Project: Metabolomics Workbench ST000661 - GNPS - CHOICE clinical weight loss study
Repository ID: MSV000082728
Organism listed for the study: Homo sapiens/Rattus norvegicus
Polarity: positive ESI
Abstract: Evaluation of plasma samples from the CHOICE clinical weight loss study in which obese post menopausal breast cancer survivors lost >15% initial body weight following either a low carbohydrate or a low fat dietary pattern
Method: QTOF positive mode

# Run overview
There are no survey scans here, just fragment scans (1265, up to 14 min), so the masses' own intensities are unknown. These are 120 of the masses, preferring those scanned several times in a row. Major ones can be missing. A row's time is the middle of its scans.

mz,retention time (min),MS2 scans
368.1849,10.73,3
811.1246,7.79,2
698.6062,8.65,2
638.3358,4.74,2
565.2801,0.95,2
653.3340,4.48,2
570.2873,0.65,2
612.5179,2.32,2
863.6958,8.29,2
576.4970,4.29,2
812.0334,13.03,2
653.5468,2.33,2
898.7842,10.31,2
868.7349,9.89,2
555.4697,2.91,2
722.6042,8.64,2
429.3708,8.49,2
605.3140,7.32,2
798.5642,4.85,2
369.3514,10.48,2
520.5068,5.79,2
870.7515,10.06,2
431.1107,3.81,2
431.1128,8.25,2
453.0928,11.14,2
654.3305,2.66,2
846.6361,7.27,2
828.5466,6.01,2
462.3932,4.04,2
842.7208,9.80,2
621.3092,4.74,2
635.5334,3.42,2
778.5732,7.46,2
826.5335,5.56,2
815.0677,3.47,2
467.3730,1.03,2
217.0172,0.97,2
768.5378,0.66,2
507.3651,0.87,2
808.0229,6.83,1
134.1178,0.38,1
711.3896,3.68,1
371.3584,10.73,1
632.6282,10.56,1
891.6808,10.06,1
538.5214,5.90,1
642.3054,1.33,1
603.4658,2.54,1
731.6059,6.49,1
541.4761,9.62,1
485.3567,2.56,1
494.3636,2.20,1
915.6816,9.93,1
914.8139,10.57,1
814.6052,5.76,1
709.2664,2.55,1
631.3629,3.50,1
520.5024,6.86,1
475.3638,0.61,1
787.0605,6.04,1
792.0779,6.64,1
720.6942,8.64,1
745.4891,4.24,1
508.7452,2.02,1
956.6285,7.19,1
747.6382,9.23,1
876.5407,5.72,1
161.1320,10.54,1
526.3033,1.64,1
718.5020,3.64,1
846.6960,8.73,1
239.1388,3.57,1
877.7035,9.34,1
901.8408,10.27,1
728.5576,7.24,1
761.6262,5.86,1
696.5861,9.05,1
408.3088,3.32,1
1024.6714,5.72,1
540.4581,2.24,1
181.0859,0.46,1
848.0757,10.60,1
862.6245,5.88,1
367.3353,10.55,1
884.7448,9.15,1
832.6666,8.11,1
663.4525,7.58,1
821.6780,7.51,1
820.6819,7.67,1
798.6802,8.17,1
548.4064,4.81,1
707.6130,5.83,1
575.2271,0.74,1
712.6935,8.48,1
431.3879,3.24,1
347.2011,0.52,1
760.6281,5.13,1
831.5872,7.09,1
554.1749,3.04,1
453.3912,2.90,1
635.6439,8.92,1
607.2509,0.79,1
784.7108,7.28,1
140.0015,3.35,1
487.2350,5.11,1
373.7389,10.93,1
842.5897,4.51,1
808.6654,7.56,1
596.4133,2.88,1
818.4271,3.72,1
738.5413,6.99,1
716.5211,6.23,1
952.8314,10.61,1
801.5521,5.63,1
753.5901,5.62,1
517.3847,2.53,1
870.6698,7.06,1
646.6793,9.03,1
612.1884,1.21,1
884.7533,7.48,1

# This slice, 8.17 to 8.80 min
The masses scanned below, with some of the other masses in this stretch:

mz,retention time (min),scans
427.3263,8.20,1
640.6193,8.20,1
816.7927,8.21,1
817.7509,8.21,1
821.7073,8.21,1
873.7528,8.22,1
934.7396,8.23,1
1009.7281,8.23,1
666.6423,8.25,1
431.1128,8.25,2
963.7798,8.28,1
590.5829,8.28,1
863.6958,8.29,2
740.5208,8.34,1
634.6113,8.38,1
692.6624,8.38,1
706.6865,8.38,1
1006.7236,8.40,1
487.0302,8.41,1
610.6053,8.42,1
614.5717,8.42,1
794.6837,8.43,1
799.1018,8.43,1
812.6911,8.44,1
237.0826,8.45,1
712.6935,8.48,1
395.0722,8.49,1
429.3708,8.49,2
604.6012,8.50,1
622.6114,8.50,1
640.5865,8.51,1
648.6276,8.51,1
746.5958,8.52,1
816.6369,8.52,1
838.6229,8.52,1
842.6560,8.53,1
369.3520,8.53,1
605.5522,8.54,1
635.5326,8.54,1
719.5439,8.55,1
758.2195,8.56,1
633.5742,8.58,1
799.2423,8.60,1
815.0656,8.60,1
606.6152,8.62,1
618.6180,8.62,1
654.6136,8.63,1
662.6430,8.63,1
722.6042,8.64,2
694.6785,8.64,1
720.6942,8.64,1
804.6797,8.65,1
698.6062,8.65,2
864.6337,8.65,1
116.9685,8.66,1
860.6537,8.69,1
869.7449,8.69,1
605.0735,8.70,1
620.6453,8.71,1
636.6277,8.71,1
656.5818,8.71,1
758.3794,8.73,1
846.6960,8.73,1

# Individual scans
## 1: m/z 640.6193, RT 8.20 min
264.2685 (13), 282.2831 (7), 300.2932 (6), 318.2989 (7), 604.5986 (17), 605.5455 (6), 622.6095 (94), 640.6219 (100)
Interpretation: A weak lead: Cer 40:0;O3, C40H81NO4, [M+H]+. Estimated probability 0.64.
Annotated peaks: 640.6219: C40H82NO4+ precursor; 622.6095: C40H80NO3+; 318.2989: C18H40NO3+; 264.2685: C18H34N+

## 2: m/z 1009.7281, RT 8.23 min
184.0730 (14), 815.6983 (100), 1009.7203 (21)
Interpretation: Ion formula probably C60H102N2O8P+. A better scan would help confirm this.

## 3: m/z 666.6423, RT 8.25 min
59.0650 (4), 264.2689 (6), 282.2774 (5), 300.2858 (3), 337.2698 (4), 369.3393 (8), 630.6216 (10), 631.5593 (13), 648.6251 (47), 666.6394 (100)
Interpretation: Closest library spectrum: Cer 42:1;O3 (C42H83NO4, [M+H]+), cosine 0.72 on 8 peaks; too weak to name it. Formula candidates: C42H84NO4+ 0.40. Precursor loses 2 H2O to 630.6216.

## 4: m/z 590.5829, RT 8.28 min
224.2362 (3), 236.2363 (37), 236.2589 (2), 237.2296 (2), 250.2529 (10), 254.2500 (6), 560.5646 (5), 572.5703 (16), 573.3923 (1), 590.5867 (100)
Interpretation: A weak lead: Cer 39:1;O2, C39H77NO3, [M+H-H2O]+. A better scan would help confirm this. Estimated probability 0.62.
Annotated peaks: 590.5867: C39H76NO2+ precursor; 250.2529: C17H32N+; 236.2363: C16H30N+; 224.2362: C15H30N+

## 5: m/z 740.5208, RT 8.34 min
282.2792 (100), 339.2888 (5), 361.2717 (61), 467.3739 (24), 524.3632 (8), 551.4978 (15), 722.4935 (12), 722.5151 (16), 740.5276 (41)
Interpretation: Tentatively CCC=CCC=CCC=CCC=CCCCCCCC(=O)OCC(O)COP(=O)(O)OCCNC(=O)CCCCCCCCCCCCCCC or a related isomer (C41H74NO8P, [M+H]+). Estimated probability 0.51. Class: Glycerophospholipids.
Annotated peaks: 740.5276: C41H75NO8P+ precursor; 722.5151: C41H73NO7P+; 722.4935: C41H71O8P+•; 467.3739: C28H51O5+; 361.2717: C23H37O3+; 339.2888: C21H39O3+; 282.2792: C18H36NO+

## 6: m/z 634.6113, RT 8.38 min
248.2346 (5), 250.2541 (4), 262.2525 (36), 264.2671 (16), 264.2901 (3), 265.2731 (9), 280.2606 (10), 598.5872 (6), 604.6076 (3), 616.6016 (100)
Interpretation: Likely formula C41H79NO3 ([M+H]+, ion C41H80NO3+). Estimated probability 0.98.
Annotated peaks: 616.6016: C41H78NO2+; 264.2671: C18H34N+; 262.2525: C18H32N+

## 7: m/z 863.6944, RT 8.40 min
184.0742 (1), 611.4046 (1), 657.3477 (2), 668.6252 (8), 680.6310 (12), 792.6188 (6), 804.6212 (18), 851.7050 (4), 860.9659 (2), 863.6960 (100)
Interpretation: Likely formula C49H97N2O6P ([M+Na]+, ion C49H97N2NaO6P+). Estimated probability 0.92. Class: Sphingolipids.
Annotated peaks: 863.6960: C49H97N2NaO6P+ precursor; 804.6212: C46H88NNaO6P+

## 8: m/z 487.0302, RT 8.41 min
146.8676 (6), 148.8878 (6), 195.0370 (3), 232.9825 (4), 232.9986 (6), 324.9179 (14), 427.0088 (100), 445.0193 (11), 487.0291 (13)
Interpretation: Precursor loses C2H2O to 445.0193, C2H4O2 to 427.0088.

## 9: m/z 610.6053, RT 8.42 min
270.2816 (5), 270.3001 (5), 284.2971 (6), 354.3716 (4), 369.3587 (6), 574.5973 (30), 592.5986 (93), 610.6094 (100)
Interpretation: Ion formula probably C39H78NO3+. The selected precursor is its M+2 isotope peak.

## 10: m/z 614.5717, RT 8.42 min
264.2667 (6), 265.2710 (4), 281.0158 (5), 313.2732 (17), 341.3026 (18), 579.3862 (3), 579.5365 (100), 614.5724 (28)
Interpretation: Ion formula probably C37H76NO5+.
Annotated peaks: 614.5724: C37H76NO5+ precursor; 579.5365: C37H71O4+; 313.2732: C19H37O3+

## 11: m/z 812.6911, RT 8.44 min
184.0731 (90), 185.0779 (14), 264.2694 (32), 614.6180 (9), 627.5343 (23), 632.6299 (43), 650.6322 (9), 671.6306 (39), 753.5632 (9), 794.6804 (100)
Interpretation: Level 3: HexCer 18:1;O2/24:0 | C48H93NO8 | [M+H]+. Double-bond positions are not determined.
Annotated peaks: 671.6306: C45H83O3+; 632.6299: C46H80+•; 264.2694: C18H34N+

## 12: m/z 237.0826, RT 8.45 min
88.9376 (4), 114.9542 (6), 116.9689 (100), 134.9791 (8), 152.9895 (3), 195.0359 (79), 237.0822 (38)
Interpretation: Reads as inorganic or metal-containing ion. Estimated probability 0.93.

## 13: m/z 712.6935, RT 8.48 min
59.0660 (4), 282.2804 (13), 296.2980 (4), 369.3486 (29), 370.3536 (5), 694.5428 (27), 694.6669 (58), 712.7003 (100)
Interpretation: Level 4: C48H90NO2+.
Annotated peaks: 712.7003: C48H90NO2+ precursor; 694.6669: C48H86O2+•; 282.2804: C18H36NO+

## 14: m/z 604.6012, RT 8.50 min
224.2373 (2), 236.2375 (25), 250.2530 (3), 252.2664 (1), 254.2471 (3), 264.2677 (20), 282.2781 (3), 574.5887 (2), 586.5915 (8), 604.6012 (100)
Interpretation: Ion formula C40H78NO2+; adduct and structure open. Estimated probability 0.99. Class: Sphingolipids.
Annotated peaks: 604.6012: C40H78NO2+ precursor; 586.5915: C40H76NO+; 574.5887: C39H76NO+; 282.2781: C18H36NO+; 264.2677: C18H34N+; 254.2471: C16H32NO+; 250.2530: C17H32N+; 236.2375: C16H30N+; 224.2373: C15H30N+

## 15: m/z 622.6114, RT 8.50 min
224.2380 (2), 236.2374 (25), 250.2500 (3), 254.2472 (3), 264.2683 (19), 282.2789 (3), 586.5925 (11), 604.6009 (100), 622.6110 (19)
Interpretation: Likely formula C40H79NO3 ([M+H]+, ion C40H80NO3+). Estimated probability 0.98. Class: Sphingolipids.
Annotated peaks: 622.6110: C40H80NO3+ precursor; 604.6009: C40H78NO2+; 586.5925: C40H76NO+; 264.2683: C18H34N+; 236.2374: C16H30N+

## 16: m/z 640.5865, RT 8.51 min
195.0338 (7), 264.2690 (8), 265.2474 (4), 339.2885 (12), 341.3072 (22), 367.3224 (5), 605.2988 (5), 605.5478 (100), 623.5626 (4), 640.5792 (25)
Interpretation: diacylglycerol; DG 18:0_18:1; C39H74O5; [M+NH4]+.
Annotated peaks: 605.5478: C39H73O4+; 367.3224: C23H43O3+; 341.3072: C21H41O3+; 339.2885: C21H39O3+; 264.2690: C18H34N+

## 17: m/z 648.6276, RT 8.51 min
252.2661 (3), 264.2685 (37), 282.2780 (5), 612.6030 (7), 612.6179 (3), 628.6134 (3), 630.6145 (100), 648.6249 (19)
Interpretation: ceramide; Cer 18:1;O2/24:1; C42H81NO3; [M+H]+.
Annotated peaks: 648.6249: C42H82NO3+ precursor; 630.6145: C42H80NO2+; 282.2780: C18H36NO+; 264.2685: C18H34N+

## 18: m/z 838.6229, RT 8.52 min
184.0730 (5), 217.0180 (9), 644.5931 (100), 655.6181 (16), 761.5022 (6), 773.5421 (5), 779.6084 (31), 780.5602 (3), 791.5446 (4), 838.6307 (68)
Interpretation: A weak lead: PC 38:1, C46H90NO8P, [M+Na]+. This ion alone may not settle the call. Estimated probability 0.59.
Annotated peaks: 838.6307: C46H90NNaO8P+ precursor; 655.6181: C41H84O3P+

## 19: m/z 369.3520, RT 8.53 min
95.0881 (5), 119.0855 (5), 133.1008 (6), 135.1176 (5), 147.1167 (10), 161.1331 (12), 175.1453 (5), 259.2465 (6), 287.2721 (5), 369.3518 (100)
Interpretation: Ion formula C27H45+; adduct and structure open. Possibly formed in the source. Estimated probability 1.00.
Annotated peaks: 369.3518: C27H45+ precursor; 287.2721: C21H35+; 161.1331: C12H17+; 147.1167: C11H15+; 135.1176: C10H15+; 133.1008: C10H13+; 119.0855: C9H11+

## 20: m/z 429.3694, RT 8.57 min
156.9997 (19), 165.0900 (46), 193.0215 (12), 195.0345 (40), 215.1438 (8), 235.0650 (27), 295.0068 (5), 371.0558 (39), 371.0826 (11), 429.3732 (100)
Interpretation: Ion formula C29H49O2+; adduct and structure open. A better scan would help confirm this.

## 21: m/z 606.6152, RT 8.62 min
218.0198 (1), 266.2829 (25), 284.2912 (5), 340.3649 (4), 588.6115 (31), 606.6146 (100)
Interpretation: Ion formula C40H80NO2+; adduct and structure open. Estimated probability 1.00. Class: Sphingolipids.
Possible structures for C40H79NO2 [M+H]+ (probability): N-[(E,2S,3R)-3-hydroxyoctadec-4-en-2-yl]docosanamide, CCCCCCCCCCCCCC=CC(O)C(C)NC(=O)CCCCCCCCCCCCCCCCCCCCC: 0.43; CCCCCCCCCCCCCC=CC(O)CCNC(=O)CCCCCCCCCCCCCCCCCCCCC (in silico): 0.03; CCCCCCCCCCCCCC=CCC(CO)NC(=O)CCCCCCCCCCCCCCCCCCCCC (in silico): 0.03; other: 0.51
Annotated peaks: 606.6146: C40H80NO2+ precursor; 588.6115: C40H78NO+; 266.2829: C18H36N+

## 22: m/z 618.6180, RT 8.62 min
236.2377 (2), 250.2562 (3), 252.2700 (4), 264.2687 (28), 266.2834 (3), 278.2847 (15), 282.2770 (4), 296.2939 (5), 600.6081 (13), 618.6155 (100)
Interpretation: Cer 41:1;O2, C41H81NO3, [M+H-H2O]+; ceramide by its class-specific fragments.
Annotated peaks: 618.6155: C41H80NO2+ precursor; 600.6081: C41H78NO+; 296.2939: C19H38NO+; 278.2847: C19H36N+; 266.2834: C18H36N+; 264.2687: C18H34N+; 252.2700: C17H34N+; 236.2377: C16H30N+

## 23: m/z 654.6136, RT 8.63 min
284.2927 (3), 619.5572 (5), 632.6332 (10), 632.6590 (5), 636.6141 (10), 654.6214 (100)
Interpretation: Ion formula C42H81NNaO2+; adduct and structure open. This ion alone may not settle the call.

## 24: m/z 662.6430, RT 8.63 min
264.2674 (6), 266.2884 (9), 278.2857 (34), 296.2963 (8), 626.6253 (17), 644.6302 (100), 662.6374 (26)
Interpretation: A weak lead: Cer 43:2;O2, C43H83NO3, [M+H]+. Estimated probability 0.59.
Annotated peaks: 662.6374: C43H84NO3+ precursor; 644.6302: C43H82NO2+; 626.6253: C43H80NO+; 296.2963: C19H38NO+; 278.2857: C19H36N+; 264.2674: C18H34N+

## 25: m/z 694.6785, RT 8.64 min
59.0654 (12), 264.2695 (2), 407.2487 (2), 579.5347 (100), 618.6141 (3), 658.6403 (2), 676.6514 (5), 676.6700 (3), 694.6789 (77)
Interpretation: Reads as inorganic or metal-containing ion. Estimated probability 0.80.

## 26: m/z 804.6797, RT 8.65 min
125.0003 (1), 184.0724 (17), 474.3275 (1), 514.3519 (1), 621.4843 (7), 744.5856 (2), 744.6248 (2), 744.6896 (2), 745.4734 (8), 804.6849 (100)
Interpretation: Level 3: PC O-38:0 | C46H94NO7P | [M+H]+.
Annotated peaks: 804.6849: C46H95NO7P+ precursor; 744.6248: C43H87NO6P+; 621.4843: C34H70O7P+; 184.0724: C5H15NO4P+; 125.0003: C2H6O4P+

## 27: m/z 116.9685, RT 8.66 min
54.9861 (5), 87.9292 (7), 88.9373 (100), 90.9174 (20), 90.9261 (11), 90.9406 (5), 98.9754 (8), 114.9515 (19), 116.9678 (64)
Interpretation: Reads as inorganic or metal-containing ion. Estimated probability 0.80.

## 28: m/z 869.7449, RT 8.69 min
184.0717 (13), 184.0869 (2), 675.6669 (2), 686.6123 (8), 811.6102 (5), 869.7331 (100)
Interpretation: [M+H]+ of SM 46:2;O2, C51H101N2O6P (rule-based lipid annotation).

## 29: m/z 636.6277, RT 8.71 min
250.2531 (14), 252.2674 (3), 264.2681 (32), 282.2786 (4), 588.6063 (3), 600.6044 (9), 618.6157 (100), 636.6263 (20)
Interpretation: Level 3: Cer 41:1;O2 | C41H81NO3 | [M+H]+.
Annotated peaks: 636.6263: C41H82NO3+ precursor; 618.6157: C41H80NO2+; 600.6044: C41H78NO+; 282.2786: C18H36NO+; 264.2681: C18H34N+; 250.2531: C17H32N+

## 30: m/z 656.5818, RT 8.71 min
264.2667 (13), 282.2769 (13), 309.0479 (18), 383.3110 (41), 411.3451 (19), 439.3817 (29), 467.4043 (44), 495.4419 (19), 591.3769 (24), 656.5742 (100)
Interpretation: The ion is best explained as C39H78NO6+.
Annotated peaks: 495.4419: C31H59O4+; 439.3817: C27H51O4+; 411.3451: C25H47O4+

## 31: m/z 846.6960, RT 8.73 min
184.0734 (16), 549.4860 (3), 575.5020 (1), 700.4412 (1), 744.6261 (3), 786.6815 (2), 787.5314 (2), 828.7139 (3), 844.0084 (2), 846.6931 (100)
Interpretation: Level 3: PC 40:0 | C48H96NO8P | [M+H]+.
Annotated peaks: 846.6931: C48H97NO8P+ precursor; 744.6261: C43H87NO6P+; 549.4860: C35H65O4+; 184.0734: C5H15NO4P+

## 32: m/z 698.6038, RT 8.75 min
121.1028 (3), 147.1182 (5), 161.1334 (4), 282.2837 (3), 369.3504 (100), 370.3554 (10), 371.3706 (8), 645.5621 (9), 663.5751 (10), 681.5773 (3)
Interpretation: Likely formula C45H76O4 ([M+NH4]+, ion C45H80NO4+). Estimated probability 0.86. Class: Steroids and steroid derivatives. A better scan would help confirm this.
Annotated peaks: 663.5751: C45H75O3+; 645.5621: C45H73O2+; 369.3504: C27H45+; 161.1334: C12H17+

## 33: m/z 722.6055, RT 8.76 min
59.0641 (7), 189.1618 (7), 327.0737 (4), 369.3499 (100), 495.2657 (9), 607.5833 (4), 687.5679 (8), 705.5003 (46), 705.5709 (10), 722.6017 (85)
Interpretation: Probably CE 20:4;O2, C47H76O4, as [M+NH4]+. Estimated probability 0.83.
Annotated peaks: 722.6017: C47H80NO4+ precursor; 687.5679: C47H75O3+; 607.5833: C43H75O+; 369.3499: C27H45+

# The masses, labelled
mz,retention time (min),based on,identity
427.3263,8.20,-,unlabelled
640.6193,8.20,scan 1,"tentatively Cer 40:0;O3, C40H81NO4 [M+H]+"
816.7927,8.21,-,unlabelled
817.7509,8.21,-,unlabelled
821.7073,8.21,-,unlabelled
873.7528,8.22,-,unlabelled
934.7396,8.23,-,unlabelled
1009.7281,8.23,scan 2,tentatively C60H102N2O8P+
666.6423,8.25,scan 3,unlabelled
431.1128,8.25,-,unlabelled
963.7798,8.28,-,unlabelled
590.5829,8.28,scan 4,"tentatively Cer 39:1;O2, C39H77NO3 [M+H-H2O]+"
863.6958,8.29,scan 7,probably C49H97N2O6P [M+Na]+
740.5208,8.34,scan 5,"tentatively CCC=CCC=CCC=CCC=CCCCCCCC(=O)OCC(O)COP(=O)(O)OCCNC(=O)CCCCCCCCCCCCCCC or an isomer, C41H74NO8P [M+H]+"
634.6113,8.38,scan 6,probably C41H79NO3 [M+H]+
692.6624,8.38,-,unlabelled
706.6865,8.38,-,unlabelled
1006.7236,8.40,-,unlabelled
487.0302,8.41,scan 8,unlabelled
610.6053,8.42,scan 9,perhaps an isotope peak of C39H78NO3+
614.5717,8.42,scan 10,tentatively C37H76NO5+
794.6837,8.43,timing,probably [M+H-H2O]+ of the molecule that gives 812.6911 (HexCer 18:1;O2/24:0)
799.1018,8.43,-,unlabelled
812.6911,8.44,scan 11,"HexCer 18:1;O2/24:0, C48H93NO8 [M+H]+"
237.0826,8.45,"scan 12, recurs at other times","probably an inorganic or metal-containing ion (perhaps background, or a peak's tail)"
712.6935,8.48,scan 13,C48H90NO2+
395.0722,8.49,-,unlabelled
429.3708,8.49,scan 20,probably C29H49O2+
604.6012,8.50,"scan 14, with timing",probably [M+H-H2O]+ of the molecule that gives 622.6114 (C40H79NO3)
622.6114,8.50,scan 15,probably C40H79NO3 [M+H]+
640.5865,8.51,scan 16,"DG 18:0_18:1, C39H74O5 [M+NH4]+"
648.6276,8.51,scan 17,"Cer 18:1;O2/24:1, C42H81NO3 [M+H]+"
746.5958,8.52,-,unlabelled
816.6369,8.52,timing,probably [M+H]+ of the molecule that gives 838.6229 (tentatively PC 38:1)
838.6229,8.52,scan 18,"tentatively PC 38:1, C46H90NO8P [M+Na]+"
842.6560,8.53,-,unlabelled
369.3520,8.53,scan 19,C27H45+
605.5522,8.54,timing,probably [M+H-H2O]+ of the molecule that gives 640.5865 (DG 18:0_18:1)
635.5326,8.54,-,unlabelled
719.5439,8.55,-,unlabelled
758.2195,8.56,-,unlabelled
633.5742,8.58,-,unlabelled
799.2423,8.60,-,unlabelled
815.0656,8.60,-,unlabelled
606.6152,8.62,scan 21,C40H80NO2+
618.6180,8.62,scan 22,"Cer 41:1;O2, C41H81NO3 [M+H-H2O]+"
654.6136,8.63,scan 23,probably C42H81NNaO2+
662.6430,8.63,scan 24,"tentatively Cer 43:2;O2, C43H83NO3 [M+H]+"
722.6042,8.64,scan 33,"likely CE 20:4;O2, C47H76O4 [M+NH4]+"
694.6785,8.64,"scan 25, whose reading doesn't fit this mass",unlabelled
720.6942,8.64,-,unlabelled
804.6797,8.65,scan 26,"PC O-38:0, C46H94NO7P [M+H]+"
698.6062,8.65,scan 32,probably C45H76O4 [M+NH4]+
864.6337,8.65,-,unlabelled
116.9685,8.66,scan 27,probably an inorganic or metal-containing ion
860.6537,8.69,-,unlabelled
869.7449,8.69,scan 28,"SM 46:2;O2, C51H101N2O6P [M+H]+"
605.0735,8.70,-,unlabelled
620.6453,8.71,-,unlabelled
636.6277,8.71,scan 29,"Cer 41:1;O2, C41H81NO3 [M+H]+"
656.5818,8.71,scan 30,C39H78NO6+
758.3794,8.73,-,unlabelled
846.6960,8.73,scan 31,"PC 40:0, C48H96NO8P [M+H]+"

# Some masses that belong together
- At 8.44 min, 2 masses probably come from one molecule, HexCer 18:1;O2/24:0 (C48H93NO8): 812.6911 [M+H]+ and 794.6837 [M+H-H2O]+.
- At 8.50 min, 2 masses probably come from one molecule, C40H79NO3: 622.6114 [M+H]+ and 604.6012 [M+H-H2O]+.
- At 8.51 min, 2 masses probably come from one molecule, DG 18:0_18:1 (C39H74O5): 640.5865 [M+NH4]+ and 605.5522 [M+H-H2O]+.
- At 8.52 min, 2 masses probably come from one molecule, tentatively PC 38:1 (C46H90NO8P): 838.6229 [M+Na]+ and 816.6369 [M+H]+.